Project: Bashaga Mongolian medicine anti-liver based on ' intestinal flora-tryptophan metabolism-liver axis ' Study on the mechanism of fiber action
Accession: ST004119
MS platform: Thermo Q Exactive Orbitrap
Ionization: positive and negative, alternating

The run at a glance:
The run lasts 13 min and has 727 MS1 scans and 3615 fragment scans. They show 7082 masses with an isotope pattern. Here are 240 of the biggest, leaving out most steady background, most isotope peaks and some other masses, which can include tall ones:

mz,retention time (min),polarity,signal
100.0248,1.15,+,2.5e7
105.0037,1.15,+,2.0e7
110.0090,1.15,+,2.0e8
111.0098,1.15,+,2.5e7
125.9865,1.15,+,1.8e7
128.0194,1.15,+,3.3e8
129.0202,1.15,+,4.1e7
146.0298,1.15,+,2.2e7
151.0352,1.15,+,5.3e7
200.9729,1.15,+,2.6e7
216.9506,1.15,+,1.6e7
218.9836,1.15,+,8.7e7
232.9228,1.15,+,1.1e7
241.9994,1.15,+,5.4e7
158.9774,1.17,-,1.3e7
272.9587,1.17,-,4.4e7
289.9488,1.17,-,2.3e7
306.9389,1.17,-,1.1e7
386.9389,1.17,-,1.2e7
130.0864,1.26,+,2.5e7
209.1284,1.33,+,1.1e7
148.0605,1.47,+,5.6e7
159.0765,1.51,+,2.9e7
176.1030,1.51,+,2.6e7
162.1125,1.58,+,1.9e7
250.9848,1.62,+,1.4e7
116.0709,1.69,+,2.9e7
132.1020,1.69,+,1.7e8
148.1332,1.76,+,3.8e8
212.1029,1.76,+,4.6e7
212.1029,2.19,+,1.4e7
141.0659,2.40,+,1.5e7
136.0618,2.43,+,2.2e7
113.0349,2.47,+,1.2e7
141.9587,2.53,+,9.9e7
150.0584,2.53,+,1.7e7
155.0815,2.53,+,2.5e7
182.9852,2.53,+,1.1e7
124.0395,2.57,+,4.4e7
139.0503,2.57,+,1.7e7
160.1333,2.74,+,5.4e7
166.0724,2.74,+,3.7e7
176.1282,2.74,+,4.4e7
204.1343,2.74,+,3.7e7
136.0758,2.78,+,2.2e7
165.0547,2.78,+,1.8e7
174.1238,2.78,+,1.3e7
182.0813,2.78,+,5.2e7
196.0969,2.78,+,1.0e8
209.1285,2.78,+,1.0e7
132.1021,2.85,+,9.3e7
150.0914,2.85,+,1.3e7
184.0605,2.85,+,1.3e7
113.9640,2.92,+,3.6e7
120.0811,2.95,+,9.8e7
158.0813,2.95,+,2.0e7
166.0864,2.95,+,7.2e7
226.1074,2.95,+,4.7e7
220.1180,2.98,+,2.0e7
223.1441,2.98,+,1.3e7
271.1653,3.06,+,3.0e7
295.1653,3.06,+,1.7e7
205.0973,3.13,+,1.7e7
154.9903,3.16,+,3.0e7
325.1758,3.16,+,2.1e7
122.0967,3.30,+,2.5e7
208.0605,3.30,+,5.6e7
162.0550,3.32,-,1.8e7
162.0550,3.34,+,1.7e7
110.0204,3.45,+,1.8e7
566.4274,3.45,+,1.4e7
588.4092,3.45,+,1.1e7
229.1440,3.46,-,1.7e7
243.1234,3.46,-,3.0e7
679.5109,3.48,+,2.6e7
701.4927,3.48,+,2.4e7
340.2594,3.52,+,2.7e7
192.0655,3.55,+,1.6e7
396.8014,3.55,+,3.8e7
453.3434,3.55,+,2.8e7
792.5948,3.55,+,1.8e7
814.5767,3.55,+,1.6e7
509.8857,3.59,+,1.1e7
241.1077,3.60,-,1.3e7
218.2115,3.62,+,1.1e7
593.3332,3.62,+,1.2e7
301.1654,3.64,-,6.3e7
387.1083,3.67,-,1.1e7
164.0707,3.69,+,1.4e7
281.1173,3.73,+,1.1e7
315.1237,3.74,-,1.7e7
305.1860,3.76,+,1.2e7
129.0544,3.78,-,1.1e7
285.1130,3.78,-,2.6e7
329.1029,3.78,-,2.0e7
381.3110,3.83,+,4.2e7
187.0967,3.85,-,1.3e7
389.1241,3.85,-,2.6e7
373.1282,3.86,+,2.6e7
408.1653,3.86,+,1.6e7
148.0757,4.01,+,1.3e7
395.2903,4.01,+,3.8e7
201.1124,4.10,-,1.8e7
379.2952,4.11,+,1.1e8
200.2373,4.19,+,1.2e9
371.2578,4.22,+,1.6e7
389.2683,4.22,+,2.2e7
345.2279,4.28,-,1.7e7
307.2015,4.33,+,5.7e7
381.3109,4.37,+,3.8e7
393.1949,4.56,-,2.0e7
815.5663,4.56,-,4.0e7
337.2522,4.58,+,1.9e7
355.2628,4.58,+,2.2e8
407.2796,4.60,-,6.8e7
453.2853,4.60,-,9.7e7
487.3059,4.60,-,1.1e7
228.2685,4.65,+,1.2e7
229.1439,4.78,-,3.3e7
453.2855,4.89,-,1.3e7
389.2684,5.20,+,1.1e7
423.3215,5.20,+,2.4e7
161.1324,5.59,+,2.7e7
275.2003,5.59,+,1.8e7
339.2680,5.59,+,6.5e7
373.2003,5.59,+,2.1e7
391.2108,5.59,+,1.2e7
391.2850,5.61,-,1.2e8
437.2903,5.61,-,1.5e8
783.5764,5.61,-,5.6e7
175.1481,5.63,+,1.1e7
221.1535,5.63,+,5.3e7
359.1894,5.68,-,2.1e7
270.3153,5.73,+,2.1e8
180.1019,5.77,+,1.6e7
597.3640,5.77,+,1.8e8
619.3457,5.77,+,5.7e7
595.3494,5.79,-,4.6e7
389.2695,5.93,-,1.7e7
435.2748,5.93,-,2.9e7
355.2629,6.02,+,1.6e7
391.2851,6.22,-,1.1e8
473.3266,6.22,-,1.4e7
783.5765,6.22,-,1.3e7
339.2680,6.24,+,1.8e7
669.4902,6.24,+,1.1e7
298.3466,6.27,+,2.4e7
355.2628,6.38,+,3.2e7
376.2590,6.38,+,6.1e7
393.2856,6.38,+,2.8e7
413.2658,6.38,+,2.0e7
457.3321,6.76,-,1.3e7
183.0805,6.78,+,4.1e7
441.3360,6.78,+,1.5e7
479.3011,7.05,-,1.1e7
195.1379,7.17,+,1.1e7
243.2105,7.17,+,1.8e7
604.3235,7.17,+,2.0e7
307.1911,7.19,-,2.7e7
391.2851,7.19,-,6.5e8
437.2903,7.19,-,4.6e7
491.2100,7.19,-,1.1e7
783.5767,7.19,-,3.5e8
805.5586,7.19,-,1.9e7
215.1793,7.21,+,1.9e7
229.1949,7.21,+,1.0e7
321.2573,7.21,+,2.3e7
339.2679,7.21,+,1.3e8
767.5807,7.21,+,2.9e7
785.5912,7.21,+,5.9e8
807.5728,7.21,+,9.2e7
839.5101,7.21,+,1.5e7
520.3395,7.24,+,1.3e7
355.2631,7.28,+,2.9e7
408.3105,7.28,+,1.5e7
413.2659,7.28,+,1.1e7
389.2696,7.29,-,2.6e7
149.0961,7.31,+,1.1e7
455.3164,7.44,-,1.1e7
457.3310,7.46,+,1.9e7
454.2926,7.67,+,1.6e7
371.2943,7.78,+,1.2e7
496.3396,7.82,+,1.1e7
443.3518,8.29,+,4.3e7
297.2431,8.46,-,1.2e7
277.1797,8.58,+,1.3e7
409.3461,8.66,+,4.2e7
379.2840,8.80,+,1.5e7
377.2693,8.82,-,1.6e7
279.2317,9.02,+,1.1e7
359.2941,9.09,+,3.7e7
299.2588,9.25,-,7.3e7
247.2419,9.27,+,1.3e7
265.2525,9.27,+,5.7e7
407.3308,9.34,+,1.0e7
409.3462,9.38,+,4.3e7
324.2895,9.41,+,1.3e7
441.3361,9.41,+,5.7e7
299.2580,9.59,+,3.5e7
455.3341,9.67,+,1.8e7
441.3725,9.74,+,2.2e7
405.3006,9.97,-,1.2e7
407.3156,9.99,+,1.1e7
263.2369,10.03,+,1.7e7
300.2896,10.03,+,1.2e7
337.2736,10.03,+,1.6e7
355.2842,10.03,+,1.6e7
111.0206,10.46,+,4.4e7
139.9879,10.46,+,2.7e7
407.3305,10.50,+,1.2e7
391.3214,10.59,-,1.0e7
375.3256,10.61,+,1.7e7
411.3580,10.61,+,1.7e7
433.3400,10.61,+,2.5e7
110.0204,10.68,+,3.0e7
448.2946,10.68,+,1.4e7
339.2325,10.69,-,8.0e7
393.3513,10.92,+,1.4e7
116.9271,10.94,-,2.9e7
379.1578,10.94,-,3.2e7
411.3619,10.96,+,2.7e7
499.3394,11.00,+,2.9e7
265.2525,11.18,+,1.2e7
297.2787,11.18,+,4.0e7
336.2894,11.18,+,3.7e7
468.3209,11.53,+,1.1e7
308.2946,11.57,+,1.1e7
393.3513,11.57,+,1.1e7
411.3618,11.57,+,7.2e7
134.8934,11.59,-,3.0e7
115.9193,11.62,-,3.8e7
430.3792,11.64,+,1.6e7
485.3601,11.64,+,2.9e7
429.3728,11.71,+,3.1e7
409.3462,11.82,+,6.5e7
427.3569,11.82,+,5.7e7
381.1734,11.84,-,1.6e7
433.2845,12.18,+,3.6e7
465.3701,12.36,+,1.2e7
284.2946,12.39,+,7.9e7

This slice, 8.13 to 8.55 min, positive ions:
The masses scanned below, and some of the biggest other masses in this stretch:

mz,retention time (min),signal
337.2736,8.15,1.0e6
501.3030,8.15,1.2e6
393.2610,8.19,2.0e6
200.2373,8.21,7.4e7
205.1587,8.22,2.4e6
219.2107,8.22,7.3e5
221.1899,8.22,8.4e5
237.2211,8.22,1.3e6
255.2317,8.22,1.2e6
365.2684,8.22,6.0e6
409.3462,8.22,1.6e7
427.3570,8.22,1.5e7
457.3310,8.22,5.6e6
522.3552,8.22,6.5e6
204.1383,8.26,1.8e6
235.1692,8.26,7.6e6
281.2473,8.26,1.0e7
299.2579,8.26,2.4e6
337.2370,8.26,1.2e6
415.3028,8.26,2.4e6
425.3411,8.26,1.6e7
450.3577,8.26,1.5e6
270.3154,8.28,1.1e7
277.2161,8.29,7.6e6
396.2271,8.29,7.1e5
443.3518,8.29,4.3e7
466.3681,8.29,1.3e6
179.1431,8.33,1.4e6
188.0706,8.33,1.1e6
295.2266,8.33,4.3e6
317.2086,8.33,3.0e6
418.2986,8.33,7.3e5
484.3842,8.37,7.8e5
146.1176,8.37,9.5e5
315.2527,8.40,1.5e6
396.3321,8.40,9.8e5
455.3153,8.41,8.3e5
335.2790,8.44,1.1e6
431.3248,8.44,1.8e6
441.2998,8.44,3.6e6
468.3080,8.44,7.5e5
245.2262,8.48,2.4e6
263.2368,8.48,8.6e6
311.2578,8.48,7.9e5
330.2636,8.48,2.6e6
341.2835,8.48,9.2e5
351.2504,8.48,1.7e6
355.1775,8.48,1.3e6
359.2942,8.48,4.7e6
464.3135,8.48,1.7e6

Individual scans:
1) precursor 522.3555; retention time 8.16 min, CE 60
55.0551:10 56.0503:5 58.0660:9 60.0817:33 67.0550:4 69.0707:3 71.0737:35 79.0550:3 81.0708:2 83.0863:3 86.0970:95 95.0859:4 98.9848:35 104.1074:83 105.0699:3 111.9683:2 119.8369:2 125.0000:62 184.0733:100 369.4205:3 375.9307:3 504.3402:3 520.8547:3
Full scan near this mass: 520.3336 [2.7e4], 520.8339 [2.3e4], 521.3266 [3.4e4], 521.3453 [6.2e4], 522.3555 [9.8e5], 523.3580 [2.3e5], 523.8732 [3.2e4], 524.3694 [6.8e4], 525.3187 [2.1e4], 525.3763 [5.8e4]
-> [M+H]+ of LPC 18:1, C26H52NO7P (rule-based lipid annotation). The chain is known only by its carbons and double bonds.
Annotated peaks: 55.0551 = C4H7+; 56.0503 = C3H6N+; 58.0660 = C3H8N+; 60.0817 = C3H10N+; 86.0970 = C5H12N+; 98.9848 = H4O4P+; 104.1074 = C5H14NO+; 125.0000 = C2H6O4P+; 184.0733 = C5H15NO4P+

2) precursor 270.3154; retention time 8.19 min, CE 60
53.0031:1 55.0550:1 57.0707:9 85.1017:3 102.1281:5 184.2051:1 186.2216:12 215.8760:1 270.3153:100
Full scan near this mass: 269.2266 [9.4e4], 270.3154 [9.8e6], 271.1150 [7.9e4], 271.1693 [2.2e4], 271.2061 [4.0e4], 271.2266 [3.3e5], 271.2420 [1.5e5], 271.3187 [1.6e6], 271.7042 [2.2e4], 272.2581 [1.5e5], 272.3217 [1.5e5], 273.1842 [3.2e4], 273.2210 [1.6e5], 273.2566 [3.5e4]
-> Composition C18H40N+; not identified further. (p = 1.00). Class: Organonitrogen compounds.
Annotated peaks: 55.0550 = C4H7+; 57.0707 = C4H9+; 85.1017 = C6H13+ (C12H27N lost); 102.1281 = C6H16N+ (C12H24 lost); 186.2216 = C12H28N+ (C6H12 lost); 270.3153 = C18H40N+ precursor

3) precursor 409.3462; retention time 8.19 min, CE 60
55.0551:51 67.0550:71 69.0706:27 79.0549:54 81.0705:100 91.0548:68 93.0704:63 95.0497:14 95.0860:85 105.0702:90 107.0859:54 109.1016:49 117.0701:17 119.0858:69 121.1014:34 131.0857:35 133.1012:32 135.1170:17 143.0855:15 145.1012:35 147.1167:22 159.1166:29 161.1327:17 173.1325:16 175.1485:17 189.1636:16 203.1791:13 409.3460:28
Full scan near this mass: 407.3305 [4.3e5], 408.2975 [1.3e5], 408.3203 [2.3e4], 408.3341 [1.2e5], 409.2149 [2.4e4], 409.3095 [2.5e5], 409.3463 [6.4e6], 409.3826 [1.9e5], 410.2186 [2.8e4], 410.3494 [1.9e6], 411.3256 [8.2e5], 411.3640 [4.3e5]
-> Composition C29H45O+; not identified further. (p = 0.99).
Annotated peaks: 55.0551 = C4H7+; 67.0550 = C5H7+; 69.0706 = C5H9+; 79.0549 = C6H7+; 81.0705 = C6H9+; 91.0548 = C7H7+; 93.0704 = C7H9+; 95.0497 = C6H7O+; 95.0860 = C7H11+; 105.0702 = C8H9+; 107.0859 = C8H11+; 109.1016 = C8H13+; 117.0701 = C9H9+; 119.0858 = C9H11+; 121.1014 = C9H13+; 131.0857 = C10H11+; 133.1012 = C10H13+; 135.1170 = C10H15+; 143.0855 = C11H11+; 145.1012 = C11H13+; 147.1167 = C11H15+; 159.1166 = C12H15+; 161.1327 = C12H17+; 173.1325 = C13H17+; 175.1485 = C13H19+; 189.1636 = C14H21+; 409.3460 = C29H45O+ precursor

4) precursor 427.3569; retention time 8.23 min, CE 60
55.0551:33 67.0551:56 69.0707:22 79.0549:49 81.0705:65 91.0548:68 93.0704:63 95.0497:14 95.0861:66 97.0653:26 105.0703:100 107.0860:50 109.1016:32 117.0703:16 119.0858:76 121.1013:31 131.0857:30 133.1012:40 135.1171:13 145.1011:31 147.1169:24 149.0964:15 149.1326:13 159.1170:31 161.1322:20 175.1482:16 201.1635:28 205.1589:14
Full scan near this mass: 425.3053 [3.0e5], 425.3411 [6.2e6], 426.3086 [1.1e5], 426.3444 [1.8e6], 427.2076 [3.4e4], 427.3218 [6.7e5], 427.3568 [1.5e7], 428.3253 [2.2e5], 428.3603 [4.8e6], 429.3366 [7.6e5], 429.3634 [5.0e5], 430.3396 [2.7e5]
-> Composition C29H47O2+; not identified further. (p = 0.99). Class: Prenol lipids.
Annotated peaks: 55.0551 = C4H7+; 67.0551 = C5H7+; 69.0707 = C5H9+; 79.0549 = C6H7+; 81.0705 = C6H9+; 91.0548 = C7H7+; 93.0704 = C7H9+; 95.0497 = C6H7O+; 95.0861 = C7H11+; 97.0653 = C6H9O+; 105.0703 = C8H9+; 107.0860 = C8H11+; 109.1016 = C8H13+; 117.0703 = C9H9+; 119.0858 = C9H11+; 121.1013 = C9H13+; 131.0857 = C10H11+; 133.1012 = C10H13+; 135.1171 = C10H15+; 145.1011 = C11H13+; 147.1169 = C11H15+; 149.0964 = C10H13O+; 149.1326 = C11H17+; 159.1170 = C12H15+; 161.1322 = C12H17+; 175.1482 = C13H19+; 205.1589 = C14H21O+

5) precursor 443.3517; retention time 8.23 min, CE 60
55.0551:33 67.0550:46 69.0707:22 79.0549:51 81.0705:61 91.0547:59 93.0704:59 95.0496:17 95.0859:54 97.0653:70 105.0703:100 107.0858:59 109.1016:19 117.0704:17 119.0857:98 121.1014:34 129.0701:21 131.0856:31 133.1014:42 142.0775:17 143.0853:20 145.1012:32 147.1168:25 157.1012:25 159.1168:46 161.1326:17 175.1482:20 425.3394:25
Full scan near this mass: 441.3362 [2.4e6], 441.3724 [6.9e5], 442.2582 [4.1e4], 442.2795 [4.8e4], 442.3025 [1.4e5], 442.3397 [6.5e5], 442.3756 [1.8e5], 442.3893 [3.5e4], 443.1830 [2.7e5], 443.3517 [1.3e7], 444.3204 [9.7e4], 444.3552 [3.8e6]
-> Composition C29H47O3+; not identified further. (p = 1.00).
Annotated peaks: 55.0551 = C4H7+; 67.0550 = C5H7+; 69.0707 = C5H9+; 79.0549 = C6H7+; 81.0705 = C6H9+; 91.0547 = C7H7+; 93.0704 = C7H9+; 95.0496 = C6H7O+; 95.0859 = C7H11+; 97.0653 = C6H9O+; 105.0703 = C8H9+; 107.0858 = C8H11+; 109.1016 = C8H13+; 117.0704 = C9H9+; 119.0857 = C9H11+; 121.1014 = C9H13+; 129.0701 = C10H9+; 131.0856 = C10H11+; 133.1014 = C10H13+; 142.0775 = C11H10+•; 143.0853 = C11H11+; 145.1012 = C11H13+; 147.1168 = C11H15+; 157.1012 = C12H13+; 159.1168 = C12H15+; 161.1326 = C12H17+; 175.1482 = C13H19+

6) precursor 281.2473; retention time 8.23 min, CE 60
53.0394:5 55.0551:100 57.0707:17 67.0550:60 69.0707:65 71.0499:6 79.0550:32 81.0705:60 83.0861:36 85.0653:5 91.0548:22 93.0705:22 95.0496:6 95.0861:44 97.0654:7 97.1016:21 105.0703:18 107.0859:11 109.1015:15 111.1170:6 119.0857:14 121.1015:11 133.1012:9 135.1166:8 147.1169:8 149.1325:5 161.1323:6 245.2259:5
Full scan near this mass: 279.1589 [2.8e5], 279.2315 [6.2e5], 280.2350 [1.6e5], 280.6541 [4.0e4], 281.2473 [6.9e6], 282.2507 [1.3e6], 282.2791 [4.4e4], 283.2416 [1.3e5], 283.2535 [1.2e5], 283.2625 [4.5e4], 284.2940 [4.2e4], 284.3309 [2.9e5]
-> FA 18:2, C18H32O2, [M+H]+ (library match). Compound class: fatty acid.
Annotated peaks: 55.0551 = C4H7+; 57.0707 = C4H9+; 67.0550 = C5H7+; 69.0707 = C5H9+; 71.0499 = C4H7O+; 79.0550 = C6H7+; 81.0705 = C6H9+; 83.0861 = C6H11+ (C12H22O2 lost); 85.0653 = C5H9O+ (C13H24O lost); 91.0548 = C7H7+; 93.0705 = C7H9+ (C11H24O2 lost); 95.0496 = C6H7O+ (C12H26O lost); 95.0861 = C7H11+ (C11H22O2 lost); 97.0654 = C6H9O+ (C12H24O lost); 97.1016 = C7H13+ (C11H20O2 lost); 105.0703 = C8H9+; 107.0859 = C8H11+ (C10H22O2 lost); 109.1015 = C8H13+ (C10H20O2 lost); 111.1170 = C8H15+ (C10H18O2 lost); 119.0857 = C9H11+; 121.1015 = C9H13+ (C9H20O2 lost); 133.1012 = C10H13+; 135.1166 = C10H15+ (C8H18O2 lost); 147.1169 = C11H15+; 149.1325 = C11H17+ (C7H16O2 lost)

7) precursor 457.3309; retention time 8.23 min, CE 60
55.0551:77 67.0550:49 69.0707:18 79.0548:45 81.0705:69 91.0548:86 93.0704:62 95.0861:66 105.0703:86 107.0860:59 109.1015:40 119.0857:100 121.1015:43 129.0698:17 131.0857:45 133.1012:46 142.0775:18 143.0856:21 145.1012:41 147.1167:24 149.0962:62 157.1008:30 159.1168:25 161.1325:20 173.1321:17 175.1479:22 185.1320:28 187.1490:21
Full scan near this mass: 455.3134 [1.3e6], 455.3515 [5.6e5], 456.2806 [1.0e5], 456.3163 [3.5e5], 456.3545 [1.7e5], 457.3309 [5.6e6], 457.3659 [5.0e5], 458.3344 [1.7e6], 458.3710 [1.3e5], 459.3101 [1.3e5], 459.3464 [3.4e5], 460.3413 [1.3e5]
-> Composition C29H45O4+; not identified further. (p = 0.99).
Annotated peaks: 55.0551 = C4H7+; 67.0550 = C5H7+; 69.0707 = C5H9+; 79.0548 = C6H7+; 81.0705 = C6H9+; 91.0548 = C7H7+; 93.0704 = C7H9+; 95.0861 = C7H11+; 105.0703 = C8H9+; 107.0860 = C8H11+; 109.1015 = C8H13+; 119.0857 = C9H11+; 121.1015 = C9H13+; 129.0698 = C10H9+; 131.0857 = C10H11+; 133.1012 = C10H13+; 142.0775 = C11H10+•; 143.0856 = C11H11+; 145.1012 = C11H13+; 147.1167 = C11H15+; 149.0962 = C10H13O+; 157.1008 = C12H13+; 159.1168 = C12H15+; 161.1325 = C12H17+; 175.1479 = C13H19+; 187.1490 = C14H19+

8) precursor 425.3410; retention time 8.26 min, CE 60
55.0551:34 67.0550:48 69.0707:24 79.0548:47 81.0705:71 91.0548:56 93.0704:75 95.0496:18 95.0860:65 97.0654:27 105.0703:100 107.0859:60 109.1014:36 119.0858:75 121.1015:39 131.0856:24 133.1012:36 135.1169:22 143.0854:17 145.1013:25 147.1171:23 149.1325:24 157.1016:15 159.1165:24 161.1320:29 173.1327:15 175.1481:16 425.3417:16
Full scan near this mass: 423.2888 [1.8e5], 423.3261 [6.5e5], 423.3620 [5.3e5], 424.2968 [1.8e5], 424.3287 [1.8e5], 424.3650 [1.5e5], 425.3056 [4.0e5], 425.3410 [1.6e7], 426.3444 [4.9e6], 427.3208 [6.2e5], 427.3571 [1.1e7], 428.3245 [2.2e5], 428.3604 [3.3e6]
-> Composition C29H45O2+; not identified further. (p = 0.99).
Annotated peaks: 55.0551 = C4H7+; 67.0550 = C5H7+; 69.0707 = C5H9+; 79.0548 = C6H7+; 81.0705 = C6H9+; 91.0548 = C7H7+; 93.0704 = C7H9+; 95.0496 = C6H7O+; 95.0860 = C7H11+; 97.0654 = C6H9O+; 105.0703 = C8H9+; 107.0859 = C8H11+; 109.1014 = C8H13+; 119.0858 = C9H11+; 121.1015 = C9H13+; 131.0856 = C10H11+; 133.1012 = C10H13+; 135.1169 = C10H15+; 143.0854 = C11H11+; 145.1013 = C11H13+; 147.1171 = C11H15+; 149.1325 = C11H17+; 157.1016 = C12H13+; 159.1165 = C12H15+; 173.1327 = C13H17+; 175.1481 = C13H19+; 425.3417 = C29H45O2+ precursor

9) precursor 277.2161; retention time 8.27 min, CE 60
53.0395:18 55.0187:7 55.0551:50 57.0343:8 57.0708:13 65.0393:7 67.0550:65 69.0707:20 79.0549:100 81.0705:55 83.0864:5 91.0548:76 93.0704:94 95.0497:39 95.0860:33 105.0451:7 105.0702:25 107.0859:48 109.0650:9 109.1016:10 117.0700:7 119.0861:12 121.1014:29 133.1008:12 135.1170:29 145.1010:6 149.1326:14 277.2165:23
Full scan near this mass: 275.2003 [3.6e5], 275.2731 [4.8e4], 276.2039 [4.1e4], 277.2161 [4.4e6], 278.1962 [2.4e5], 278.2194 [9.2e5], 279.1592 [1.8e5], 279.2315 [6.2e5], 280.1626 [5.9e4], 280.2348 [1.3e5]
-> Composition C18H29O2+; not identified further. (p = 1.00).
Annotated peaks: 53.0395 = C4H5+; 55.0187 = C3H3O+; 55.0551 = C4H7+; 57.0343 = C3H5O+; 57.0708 = C4H9+; 65.0393 = C5H5+; 67.0550 = C5H7+; 69.0707 = C5H9+; 79.0549 = C6H7+ (C12H22O2 lost); 81.0705 = C6H9+ (C12H20O2 lost); 83.0864 = C6H11+ (C12H18O2 lost); 91.0548 = C7H7+ (C11H22O2 lost); 93.0704 = C7H9+ (C11H20O2 lost); 95.0497 = C6H7O+ (C12H22O lost); 95.0860 = C7H11+ (C11H18O2 lost); 105.0702 = C8H9+ (C10H20O2 lost); 107.0859 = C8H11+ (C10H18O2 lost); 109.0650 = C7H9O+ (C11H20O lost); 109.1016 = C8H13+ (C10H16O2 lost); 117.0700 = C9H9+ (C9H20O2 lost); 119.0861 = C9H11+ (C9H18O2 lost); 121.1014 = C9H13+ (C9H16O2 lost); 133.1008 = C10H13+ (C8H16O2 lost); 135.1170 = C10H15+ (C8H14O2 lost); 145.1010 = C11H13+ (C7H16O2 lost); 149.1326 = C11H17+ (C7H12O2 lost); 277.2165 = C18H29O2+ precursor

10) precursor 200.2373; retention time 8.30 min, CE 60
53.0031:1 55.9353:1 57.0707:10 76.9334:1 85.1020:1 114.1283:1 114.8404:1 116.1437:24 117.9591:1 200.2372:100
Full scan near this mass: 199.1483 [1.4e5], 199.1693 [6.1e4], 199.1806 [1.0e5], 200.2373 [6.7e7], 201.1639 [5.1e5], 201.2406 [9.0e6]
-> Composition C13H30N+; not identified further. (p = 1.00). Class: Organonitrogen compounds.
Annotated peaks: 57.0707 = C4H9+ (C9H21N lost); 116.1437 = C7H18N+ (C6H12 lost); 200.2372 = C13H30N+ precursor

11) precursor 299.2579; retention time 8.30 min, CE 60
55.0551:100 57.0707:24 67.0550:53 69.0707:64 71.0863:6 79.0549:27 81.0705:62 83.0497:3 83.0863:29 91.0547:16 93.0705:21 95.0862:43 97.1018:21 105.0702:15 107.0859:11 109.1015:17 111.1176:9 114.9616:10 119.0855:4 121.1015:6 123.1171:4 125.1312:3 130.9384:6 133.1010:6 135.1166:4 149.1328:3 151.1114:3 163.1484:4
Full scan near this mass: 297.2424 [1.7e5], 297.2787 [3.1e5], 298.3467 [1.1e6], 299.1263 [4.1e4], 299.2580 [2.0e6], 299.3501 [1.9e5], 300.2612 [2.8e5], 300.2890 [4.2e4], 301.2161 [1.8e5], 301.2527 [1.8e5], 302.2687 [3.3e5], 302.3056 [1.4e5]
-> Composition C18H35O3+; not identified further. (p = 1.00).
Annotated peaks: 55.0551 = C4H7+; 57.0707 = C4H9+; 67.0550 = C5H7+; 69.0707 = C5H9+; 71.0863 = C5H11+; 79.0549 = C6H7+; 81.0705 = C6H9+; 83.0863 = C6H11+; 91.0547 = C7H7+; 93.0705 = C7H9+; 95.0862 = C7H11+; 97.1018 = C7H13+; 105.0702 = C8H9+; 107.0859 = C8H11+; 109.1015 = C8H13+ (C10H22O3 lost); 111.1176 = C8H15+ (C10H20O3 lost); 121.1015 = C9H13+; 123.1171 = C9H15+ (C9H20O3 lost); 133.1010 = C10H13+; 163.1484 = C12H19+

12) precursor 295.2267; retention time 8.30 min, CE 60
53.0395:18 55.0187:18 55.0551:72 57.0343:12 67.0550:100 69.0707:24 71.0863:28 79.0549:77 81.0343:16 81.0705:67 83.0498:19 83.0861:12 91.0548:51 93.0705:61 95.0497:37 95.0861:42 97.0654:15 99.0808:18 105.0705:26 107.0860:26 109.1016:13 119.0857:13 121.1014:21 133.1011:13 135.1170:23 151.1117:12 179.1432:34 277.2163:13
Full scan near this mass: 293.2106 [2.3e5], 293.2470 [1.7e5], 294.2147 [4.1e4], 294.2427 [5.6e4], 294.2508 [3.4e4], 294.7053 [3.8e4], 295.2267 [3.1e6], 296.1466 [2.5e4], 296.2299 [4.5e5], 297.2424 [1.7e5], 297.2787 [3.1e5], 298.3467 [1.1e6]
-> Ion C18H31O3+, likely [M+H]+ of C18H30O3; structure open. (p = 0.74).
Annotated peaks: 53.0395 = C4H5+; 55.0187 = C3H3O+; 55.0551 = C4H7+; 57.0343 = C3H5O+; 67.0550 = C5H7+; 69.0707 = C5H9+; 71.0863 = C5H11+; 79.0549 = C6H7+; 81.0343 = C5H5O+; 81.0705 = C6H9+; 83.0498 = C5H7O+; 83.0861 = C6H11+; 91.0548 = C7H7+; 93.0705 = C7H9+; 95.0497 = C6H7O+; 95.0861 = C7H11+; 97.0654 = C6H9O+ (C12H22O2 lost); 99.0808 = C6H11O+ (C12H20O2 lost); 105.0705 = C8H9+ (C10H22O3 lost); 107.0860 = C8H11+ (C10H20O3 lost); 109.1016 = C8H13+ (C10H18O3 lost); 119.0857 = C9H11+ (C9H20O3 lost); 121.1014 = C9H13+ (C9H18O3 lost); 133.1011 = C10H13+ (C8H18O3 lost); 135.1170 = C10H15+ (C8H16O3 lost); 151.1117 = C10H15O+ (C8H16O2 lost); 179.1432 = C12H19O+ (C6H12O2 lost)

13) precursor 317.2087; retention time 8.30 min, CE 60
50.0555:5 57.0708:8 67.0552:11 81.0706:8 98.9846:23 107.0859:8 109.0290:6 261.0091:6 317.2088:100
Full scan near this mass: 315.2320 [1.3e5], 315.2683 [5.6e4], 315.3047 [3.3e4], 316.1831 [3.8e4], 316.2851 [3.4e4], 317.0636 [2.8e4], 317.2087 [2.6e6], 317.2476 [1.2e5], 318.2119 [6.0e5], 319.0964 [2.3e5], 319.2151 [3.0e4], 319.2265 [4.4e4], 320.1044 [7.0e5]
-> Composition C18H30NaO3+; not identified further. This ion alone may not settle the call. (p = 0.98).
Annotated peaks: 57.0708 = C4H9+; 67.0552 = C5H7+; 81.0706 = C6H9+; 107.0859 = C8H11+; 109.0290 = C6H5O2+; 317.2088 = C18H30NaO3+ precursor

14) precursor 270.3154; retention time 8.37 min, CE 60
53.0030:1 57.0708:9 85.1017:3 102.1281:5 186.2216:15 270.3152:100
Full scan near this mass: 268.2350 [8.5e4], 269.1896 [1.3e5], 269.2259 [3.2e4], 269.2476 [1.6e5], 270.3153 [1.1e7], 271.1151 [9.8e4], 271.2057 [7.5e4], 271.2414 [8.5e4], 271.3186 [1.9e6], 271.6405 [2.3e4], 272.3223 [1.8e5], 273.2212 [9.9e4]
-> Composition C18H40N+; not identified further. (p = 1.00). Class: Organonitrogen compounds.
Annotated peaks: 57.0708 = C4H9+; 85.1017 = C6H13+ (C12H27N lost); 102.1281 = C6H16N+ (C12H24 lost); 186.2216 = C12H28N+ (C6H12 lost); 270.3152 = C18H40N+ precursor

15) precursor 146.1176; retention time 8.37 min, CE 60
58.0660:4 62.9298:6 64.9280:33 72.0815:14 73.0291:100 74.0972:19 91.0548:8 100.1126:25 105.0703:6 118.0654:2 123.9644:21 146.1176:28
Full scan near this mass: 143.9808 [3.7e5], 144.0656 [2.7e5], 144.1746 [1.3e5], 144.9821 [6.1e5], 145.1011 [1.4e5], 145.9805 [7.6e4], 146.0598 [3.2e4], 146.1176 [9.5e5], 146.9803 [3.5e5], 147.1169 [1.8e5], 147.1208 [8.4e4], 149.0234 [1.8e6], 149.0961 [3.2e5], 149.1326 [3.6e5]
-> Composition C7H16NO2+; not identified further. (p = 1.00).
Annotated peaks: 58.0660 = C3H8N+ (C4H8O2 lost); 72.0815 = C4H10N+ (C3H6O2 lost); 73.0291 = C3H5O2+ (C4H11N lost); 74.0972 = C4H12N+ (C3H4O2 lost); 100.1126 = C6H14N+ (CH2O2 lost); 146.1176 = C7H16NO2+ precursor

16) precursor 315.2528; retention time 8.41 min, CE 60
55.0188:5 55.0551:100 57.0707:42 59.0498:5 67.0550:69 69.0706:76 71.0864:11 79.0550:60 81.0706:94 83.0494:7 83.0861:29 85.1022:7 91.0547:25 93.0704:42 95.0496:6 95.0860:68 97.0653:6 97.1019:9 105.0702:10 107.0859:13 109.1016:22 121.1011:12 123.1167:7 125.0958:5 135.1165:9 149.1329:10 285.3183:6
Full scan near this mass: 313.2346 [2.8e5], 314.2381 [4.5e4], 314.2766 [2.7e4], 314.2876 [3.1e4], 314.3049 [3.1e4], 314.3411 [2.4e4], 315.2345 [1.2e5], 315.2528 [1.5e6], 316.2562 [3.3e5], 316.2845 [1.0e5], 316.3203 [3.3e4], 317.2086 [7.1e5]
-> Ion C18H35O4+, likely [M+H]+ of C18H34O4; structure open. (p = 0.89). Class: Fatty Acyls.
Annotated peaks: 55.0188 = C3H3O+; 55.0551 = C4H7+; 57.0707 = C4H9+; 59.0498 = C3H7O+; 67.0550 = C5H7+; 69.0706 = C5H9+; 71.0864 = C5H11+; 79.0550 = C6H7+; 81.0706 = C6H9+; 83.0494 = C5H7O+; 83.0861 = C6H11+; 85.1022 = C6H13+; 91.0547 = C7H7+; 93.0704 = C7H9+; 95.0496 = C6H7O+; 95.0860 = C7H11+; 97.0653 = C6H9O+; 97.1019 = C7H13+; 105.0702 = C8H9+; 107.0859 = C8H11+; 109.1016 = C8H13+; 121.1011 = C9H13+; 123.1167 = C9H15+ (C9H20O4 lost); 125.0958 = C8H13O+ (C10H22O3 lost); 135.1165 = C10H15+; 149.1329 = C11H17+

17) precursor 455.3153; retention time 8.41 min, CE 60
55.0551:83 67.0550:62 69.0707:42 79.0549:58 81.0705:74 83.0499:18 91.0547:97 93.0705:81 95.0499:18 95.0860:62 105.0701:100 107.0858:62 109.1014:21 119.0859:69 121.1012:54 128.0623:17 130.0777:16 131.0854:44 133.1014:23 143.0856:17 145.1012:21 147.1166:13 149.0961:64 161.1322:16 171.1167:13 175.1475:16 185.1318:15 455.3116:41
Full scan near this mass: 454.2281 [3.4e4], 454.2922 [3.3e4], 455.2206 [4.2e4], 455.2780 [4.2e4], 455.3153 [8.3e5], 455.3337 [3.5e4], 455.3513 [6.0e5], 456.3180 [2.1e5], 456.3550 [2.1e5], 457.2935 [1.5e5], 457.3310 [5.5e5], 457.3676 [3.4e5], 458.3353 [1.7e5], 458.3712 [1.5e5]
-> Composition C29H43O4+; not identified further. (p = 0.99).
Annotated peaks: 55.0551 = C4H7+; 67.0550 = C5H7+; 69.0707 = C5H9+; 79.0549 = C6H7+; 81.0705 = C6H9+; 83.0499 = C5H7O+; 91.0547 = C7H7+; 93.0705 = C7H9+; 95.0499 = C6H7O+; 95.0860 = C7H11+; 105.0701 = C8H9+; 107.0858 = C8H11+; 109.1014 = C8H13+; 119.0859 = C9H11+; 121.1012 = C9H13+; 128.0623 = C10H8+•; 130.0777 = C10H10+•; 131.0854 = C10H11+; 133.1014 = C10H13+; 143.0856 = C11H11+; 145.1012 = C11H13+; 147.1166 = C11H15+; 149.0961 = C10H13O+; 161.1322 = C12H17+; 171.1167 = C13H15+

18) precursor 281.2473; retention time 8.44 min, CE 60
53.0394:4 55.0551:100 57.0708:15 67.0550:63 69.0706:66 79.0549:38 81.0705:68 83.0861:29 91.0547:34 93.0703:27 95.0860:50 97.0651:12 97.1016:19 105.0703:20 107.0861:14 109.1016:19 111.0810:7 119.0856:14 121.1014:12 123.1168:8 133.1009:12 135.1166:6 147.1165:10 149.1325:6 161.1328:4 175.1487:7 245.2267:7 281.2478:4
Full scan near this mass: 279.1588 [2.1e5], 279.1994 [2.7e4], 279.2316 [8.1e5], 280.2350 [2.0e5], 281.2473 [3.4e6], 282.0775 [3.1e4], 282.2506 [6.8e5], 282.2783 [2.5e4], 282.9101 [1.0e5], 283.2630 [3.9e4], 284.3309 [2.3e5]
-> FA 18:2, C18H32O2, [M+H]+ (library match). Alternative with the same formula: Chaulmoogric Acid. (fatty acid).
Annotated peaks: 55.0551 = C4H7+; 57.0708 = C4H9+; 67.0550 = C5H7+; 69.0706 = C5H9+; 79.0549 = C6H7+; 81.0705 = C6H9+; 83.0861 = C6H11+ (C12H22O2 lost); 91.0547 = C7H7+; 93.0703 = C7H9+ (C11H24O2 lost); 95.0860 = C7H11+ (C11H22O2 lost); 97.0651 = C6H9O+ (C12H24O lost); 97.1016 = C7H13+ (C11H20O2 lost); 105.0703 = C8H9+; 107.0861 = C8H11+ (C10H22O2 lost); 109.1016 = C8H13+ (C10H20O2 lost); 111.0810 = C7H11O+ (C11H22O lost); 119.0856 = C9H11+; 121.1014 = C9H13+ (C9H20O2 lost); 123.1168 = C9H15+ (C9H18O2 lost); 133.1009 = C10H13+; 135.1166 = C10H15+ (C8H18O2 lost); 147.1165 = C11H15+; 149.1325 = C11H17+ (C7H16O2 lost); 281.2478 = C18H33O2+ precursor

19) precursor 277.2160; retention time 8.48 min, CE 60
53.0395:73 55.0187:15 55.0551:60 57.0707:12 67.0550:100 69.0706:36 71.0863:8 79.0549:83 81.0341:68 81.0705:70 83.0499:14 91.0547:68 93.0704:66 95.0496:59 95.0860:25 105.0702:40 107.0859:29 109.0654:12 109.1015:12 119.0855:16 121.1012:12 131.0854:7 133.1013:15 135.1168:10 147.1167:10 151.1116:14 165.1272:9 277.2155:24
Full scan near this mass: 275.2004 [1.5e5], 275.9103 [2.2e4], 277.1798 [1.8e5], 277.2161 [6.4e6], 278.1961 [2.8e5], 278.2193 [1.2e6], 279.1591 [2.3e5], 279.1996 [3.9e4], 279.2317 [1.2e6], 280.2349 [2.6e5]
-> Composition C18H29O2+; not identified further. (p = 1.00).
Annotated peaks: 53.0395 = C4H5+; 55.0187 = C3H3O+; 55.0551 = C4H7+; 57.0707 = C4H9+; 67.0550 = C5H7+; 69.0706 = C5H9+; 71.0863 = C5H11+; 79.0549 = C6H7+ (C12H22O2 lost); 81.0341 = C5H5O+ (C13H24O lost); 81.0705 = C6H9+ (C12H20O2 lost); 83.0499 = C5H7O+ (C13H22O lost); 91.0547 = C7H7+ (C11H22O2 lost); 93.0704 = C7H9+ (C11H20O2 lost); 95.0496 = C6H7O+ (C12H22O lost); 95.0860 = C7H11+ (C11H18O2 lost); 105.0702 = C8H9+ (C10H20O2 lost); 107.0859 = C8H11+ (C10H18O2 lost); 109.0654 = C7H9O+ (C11H20O lost); 109.1015 = C8H13+ (C10H16O2 lost); 119.0855 = C9H11+ (C9H18O2 lost); 121.1012 = C9H13+ (C9H16O2 lost); 131.0854 = C10H11+ (C8H18O2 lost); 133.1013 = C10H13+ (C8H16O2 lost); 135.1168 = C10H15+ (C8H14O2 lost); 147.1167 = C11H15+ (C7H14O2 lost); 151.1116 = C10H15O+ (C8H14O lost); 165.1272 = C11H17O+ (C7H12O lost); 277.2155 = C18H29O2+ precursor

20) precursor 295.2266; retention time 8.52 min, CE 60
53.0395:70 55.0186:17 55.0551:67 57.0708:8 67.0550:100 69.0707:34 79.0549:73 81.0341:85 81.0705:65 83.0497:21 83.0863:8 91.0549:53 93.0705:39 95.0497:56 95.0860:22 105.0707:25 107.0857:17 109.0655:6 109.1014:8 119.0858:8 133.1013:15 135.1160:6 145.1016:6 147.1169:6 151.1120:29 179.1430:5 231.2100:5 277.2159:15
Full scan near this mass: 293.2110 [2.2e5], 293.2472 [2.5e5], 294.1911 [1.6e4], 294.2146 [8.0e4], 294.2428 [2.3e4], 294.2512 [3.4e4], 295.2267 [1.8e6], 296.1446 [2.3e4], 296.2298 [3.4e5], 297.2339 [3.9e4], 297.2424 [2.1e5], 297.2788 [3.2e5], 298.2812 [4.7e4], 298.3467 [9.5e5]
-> Ion C18H31O3+, likely [M+H]+ of C18H30O3; structure open. (p = 0.98).
Annotated peaks: 53.0395 = C4H5+; 55.0186 = C3H3O+; 55.0551 = C4H7+; 57.0708 = C4H9+; 67.0550 = C5H7+; 69.0707 = C5H9+; 79.0549 = C6H7+; 81.0341 = C5H5O+; 81.0705 = C6H9+; 83.0497 = C5H7O+; 83.0863 = C6H11+; 91.0549 = C7H7+; 93.0705 = C7H9+; 95.0497 = C6H7O+; 95.0860 = C7H11+; 105.0707 = C8H9+ (C10H22O3 lost); 107.0857 = C8H11+ (C10H20O3 lost); 109.0655 = C7H9O+ (C11H22O2 lost); 109.1014 = C8H13+ (C10H18O3 lost); 119.0858 = C9H11+ (C9H20O3 lost); 133.1013 = C10H13+ (C8H18O3 lost); 145.1016 = C11H13+; 147.1169 = C11H15+ (C7H16O3 lost); 151.1120 = C10H15O+ (C8H16O2 lost); 179.1430 = C12H19O+ (C6H12O2 lost)

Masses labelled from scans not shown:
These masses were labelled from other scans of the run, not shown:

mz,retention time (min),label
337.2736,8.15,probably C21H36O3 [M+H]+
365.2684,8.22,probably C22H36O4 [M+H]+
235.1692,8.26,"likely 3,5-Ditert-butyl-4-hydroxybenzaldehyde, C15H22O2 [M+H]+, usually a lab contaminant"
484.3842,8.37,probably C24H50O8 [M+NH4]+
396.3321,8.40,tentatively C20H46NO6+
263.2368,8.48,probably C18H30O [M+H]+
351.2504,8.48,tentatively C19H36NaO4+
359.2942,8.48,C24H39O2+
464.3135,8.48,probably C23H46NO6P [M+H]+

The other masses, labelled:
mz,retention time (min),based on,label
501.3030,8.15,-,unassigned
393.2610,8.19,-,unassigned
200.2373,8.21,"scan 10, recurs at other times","C13H30N+ (perhaps background, or a peak's tail)"
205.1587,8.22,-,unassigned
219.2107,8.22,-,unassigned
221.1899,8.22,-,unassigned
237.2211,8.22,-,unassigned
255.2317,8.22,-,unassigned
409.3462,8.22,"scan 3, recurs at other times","C29H45O+ (perhaps background, or a peak's tail)"
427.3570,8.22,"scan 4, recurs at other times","C29H47O2+ (perhaps background, or a peak's tail)"
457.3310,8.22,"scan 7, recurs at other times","C29H45O4+ (perhaps background, or a peak's tail)"
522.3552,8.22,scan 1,"LPC 18:1, C26H52NO7P [M+H]+"
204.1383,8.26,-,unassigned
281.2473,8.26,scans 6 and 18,"putatively FA 18:2, C18H32O2 [M+H]+"
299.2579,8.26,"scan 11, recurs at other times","C18H35O3+ (perhaps background, or a peak's tail)"
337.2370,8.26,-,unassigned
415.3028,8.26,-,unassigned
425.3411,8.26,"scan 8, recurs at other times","C29H45O2+ (perhaps background, or a peak's tail)"
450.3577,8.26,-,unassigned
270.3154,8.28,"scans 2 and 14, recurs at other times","C18H40N+ (perhaps background, or a peak's tail)"
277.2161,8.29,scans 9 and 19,C18H29O2+
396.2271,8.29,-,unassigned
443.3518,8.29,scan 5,C29H47O3+
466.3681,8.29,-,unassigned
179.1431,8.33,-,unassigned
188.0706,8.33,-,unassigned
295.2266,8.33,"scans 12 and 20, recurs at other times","probably C18H30O3 [M+H]+ (perhaps background, or a peak's tail)"
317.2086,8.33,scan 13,probably C18H30NaO3+
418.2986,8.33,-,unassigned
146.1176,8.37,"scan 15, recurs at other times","C7H16NO2+ (perhaps background, or a peak's tail)"
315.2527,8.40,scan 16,probably C18H34O4 [M+H]+
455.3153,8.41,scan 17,C29H43O4+
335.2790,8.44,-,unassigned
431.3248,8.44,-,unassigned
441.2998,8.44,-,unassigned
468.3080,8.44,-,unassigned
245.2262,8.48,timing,probably [M+H-H2O]+ of the molecule that gives 263.2368 (C18H30O)
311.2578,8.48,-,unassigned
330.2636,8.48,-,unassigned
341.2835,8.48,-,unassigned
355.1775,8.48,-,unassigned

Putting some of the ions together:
- At 8.48 min, 2 masses probably come from one molecule, C18H30O: 263.2368 [M+H]+ and 245.2262 [M+H-H2O]+.